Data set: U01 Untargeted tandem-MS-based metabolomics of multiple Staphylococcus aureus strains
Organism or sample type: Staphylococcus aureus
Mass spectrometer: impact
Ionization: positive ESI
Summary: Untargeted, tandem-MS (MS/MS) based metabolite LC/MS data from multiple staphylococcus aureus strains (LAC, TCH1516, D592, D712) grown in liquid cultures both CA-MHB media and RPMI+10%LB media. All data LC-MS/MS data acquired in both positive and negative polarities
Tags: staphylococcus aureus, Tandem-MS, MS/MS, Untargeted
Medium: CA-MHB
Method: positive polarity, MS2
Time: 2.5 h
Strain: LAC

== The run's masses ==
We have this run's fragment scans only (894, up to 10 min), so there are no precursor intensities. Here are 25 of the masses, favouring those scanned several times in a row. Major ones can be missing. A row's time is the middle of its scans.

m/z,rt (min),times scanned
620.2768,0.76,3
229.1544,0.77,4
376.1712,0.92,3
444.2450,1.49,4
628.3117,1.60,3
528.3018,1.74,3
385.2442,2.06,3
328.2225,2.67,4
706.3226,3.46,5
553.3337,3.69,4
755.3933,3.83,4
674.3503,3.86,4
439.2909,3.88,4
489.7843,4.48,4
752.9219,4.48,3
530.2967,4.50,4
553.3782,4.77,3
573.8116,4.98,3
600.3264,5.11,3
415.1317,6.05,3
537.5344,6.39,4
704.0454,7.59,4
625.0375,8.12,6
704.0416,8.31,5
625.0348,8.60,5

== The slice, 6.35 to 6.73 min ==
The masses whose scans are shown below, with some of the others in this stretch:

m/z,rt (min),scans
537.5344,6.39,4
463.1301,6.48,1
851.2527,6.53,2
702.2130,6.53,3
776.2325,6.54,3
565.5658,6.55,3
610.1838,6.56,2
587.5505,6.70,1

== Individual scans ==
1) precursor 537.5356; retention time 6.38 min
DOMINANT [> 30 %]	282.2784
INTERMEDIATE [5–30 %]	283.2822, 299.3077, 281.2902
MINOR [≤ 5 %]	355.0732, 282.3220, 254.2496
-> Tentatively N-[2-(hexadecanoylamino)ethyl]hexadecanamide, CCCCCCCCCCCCCCCC(=O)NCCNC(=O)CCCCCCCCCCCCCCC or a related isomer (C34H68N2O2, [M+H]+). (p = 0.59). Likely class: Fatty Acyls. A better scan would help confirm this.
Peak assignments:
  282.2784 C18H36NO+

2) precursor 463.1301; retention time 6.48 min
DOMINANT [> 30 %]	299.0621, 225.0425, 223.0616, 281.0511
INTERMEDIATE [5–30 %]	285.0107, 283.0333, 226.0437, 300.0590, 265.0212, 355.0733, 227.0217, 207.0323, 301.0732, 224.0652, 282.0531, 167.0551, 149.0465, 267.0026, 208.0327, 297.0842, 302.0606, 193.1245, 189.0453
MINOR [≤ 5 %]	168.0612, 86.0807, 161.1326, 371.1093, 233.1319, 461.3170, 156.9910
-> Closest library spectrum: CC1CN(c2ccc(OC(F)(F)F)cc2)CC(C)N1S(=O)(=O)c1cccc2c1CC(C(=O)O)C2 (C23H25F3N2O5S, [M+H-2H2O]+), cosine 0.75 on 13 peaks; too weak to name it.

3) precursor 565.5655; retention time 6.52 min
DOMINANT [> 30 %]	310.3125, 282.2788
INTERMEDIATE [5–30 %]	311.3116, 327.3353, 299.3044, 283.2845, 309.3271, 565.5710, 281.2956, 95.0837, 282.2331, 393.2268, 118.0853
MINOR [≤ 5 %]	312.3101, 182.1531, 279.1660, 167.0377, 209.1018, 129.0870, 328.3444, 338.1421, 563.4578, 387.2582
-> Composition C36H73N2O2+; not identified further. (p = 1.00).
Peak assignments:
  95.0837 C7H11+
  118.0853 C5H12NO2+
  182.1531 C11H20NO+
  281.2956 C18H37N2+
  282.2788 C18H36NO+
  299.3044 C18H39N2O+
  309.3271 C20H41N2+
  327.3353 C20H43N2O+

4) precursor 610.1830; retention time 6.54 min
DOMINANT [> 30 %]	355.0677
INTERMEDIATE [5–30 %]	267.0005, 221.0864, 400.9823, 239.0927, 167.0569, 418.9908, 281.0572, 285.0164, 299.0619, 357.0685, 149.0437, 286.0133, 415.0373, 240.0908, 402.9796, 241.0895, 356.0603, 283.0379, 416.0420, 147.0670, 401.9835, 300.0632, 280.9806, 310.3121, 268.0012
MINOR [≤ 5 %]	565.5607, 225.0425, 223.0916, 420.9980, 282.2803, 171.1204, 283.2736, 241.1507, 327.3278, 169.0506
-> Reads as siloxane background ion. A better scan would help confirm this. (p = 0.93)

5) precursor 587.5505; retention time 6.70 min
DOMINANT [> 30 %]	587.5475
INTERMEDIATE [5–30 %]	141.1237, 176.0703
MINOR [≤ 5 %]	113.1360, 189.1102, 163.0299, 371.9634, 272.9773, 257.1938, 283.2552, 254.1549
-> Composition C36H72N2NaO2+; not identified further. Another ion of the same compound would help confirm this.

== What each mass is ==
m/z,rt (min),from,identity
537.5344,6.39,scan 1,"tentatively N-[2-(hexadecanoylamino)ethyl]hexadecanamide or an isomer, C34H68N2O2 [M+H]+, usually a lab contaminant"
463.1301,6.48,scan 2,not assigned
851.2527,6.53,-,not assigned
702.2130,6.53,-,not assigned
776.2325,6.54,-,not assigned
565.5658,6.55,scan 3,C36H73N2O2+
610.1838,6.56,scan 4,probably a siloxane background ion
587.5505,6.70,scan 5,probably C36H72N2NaO2+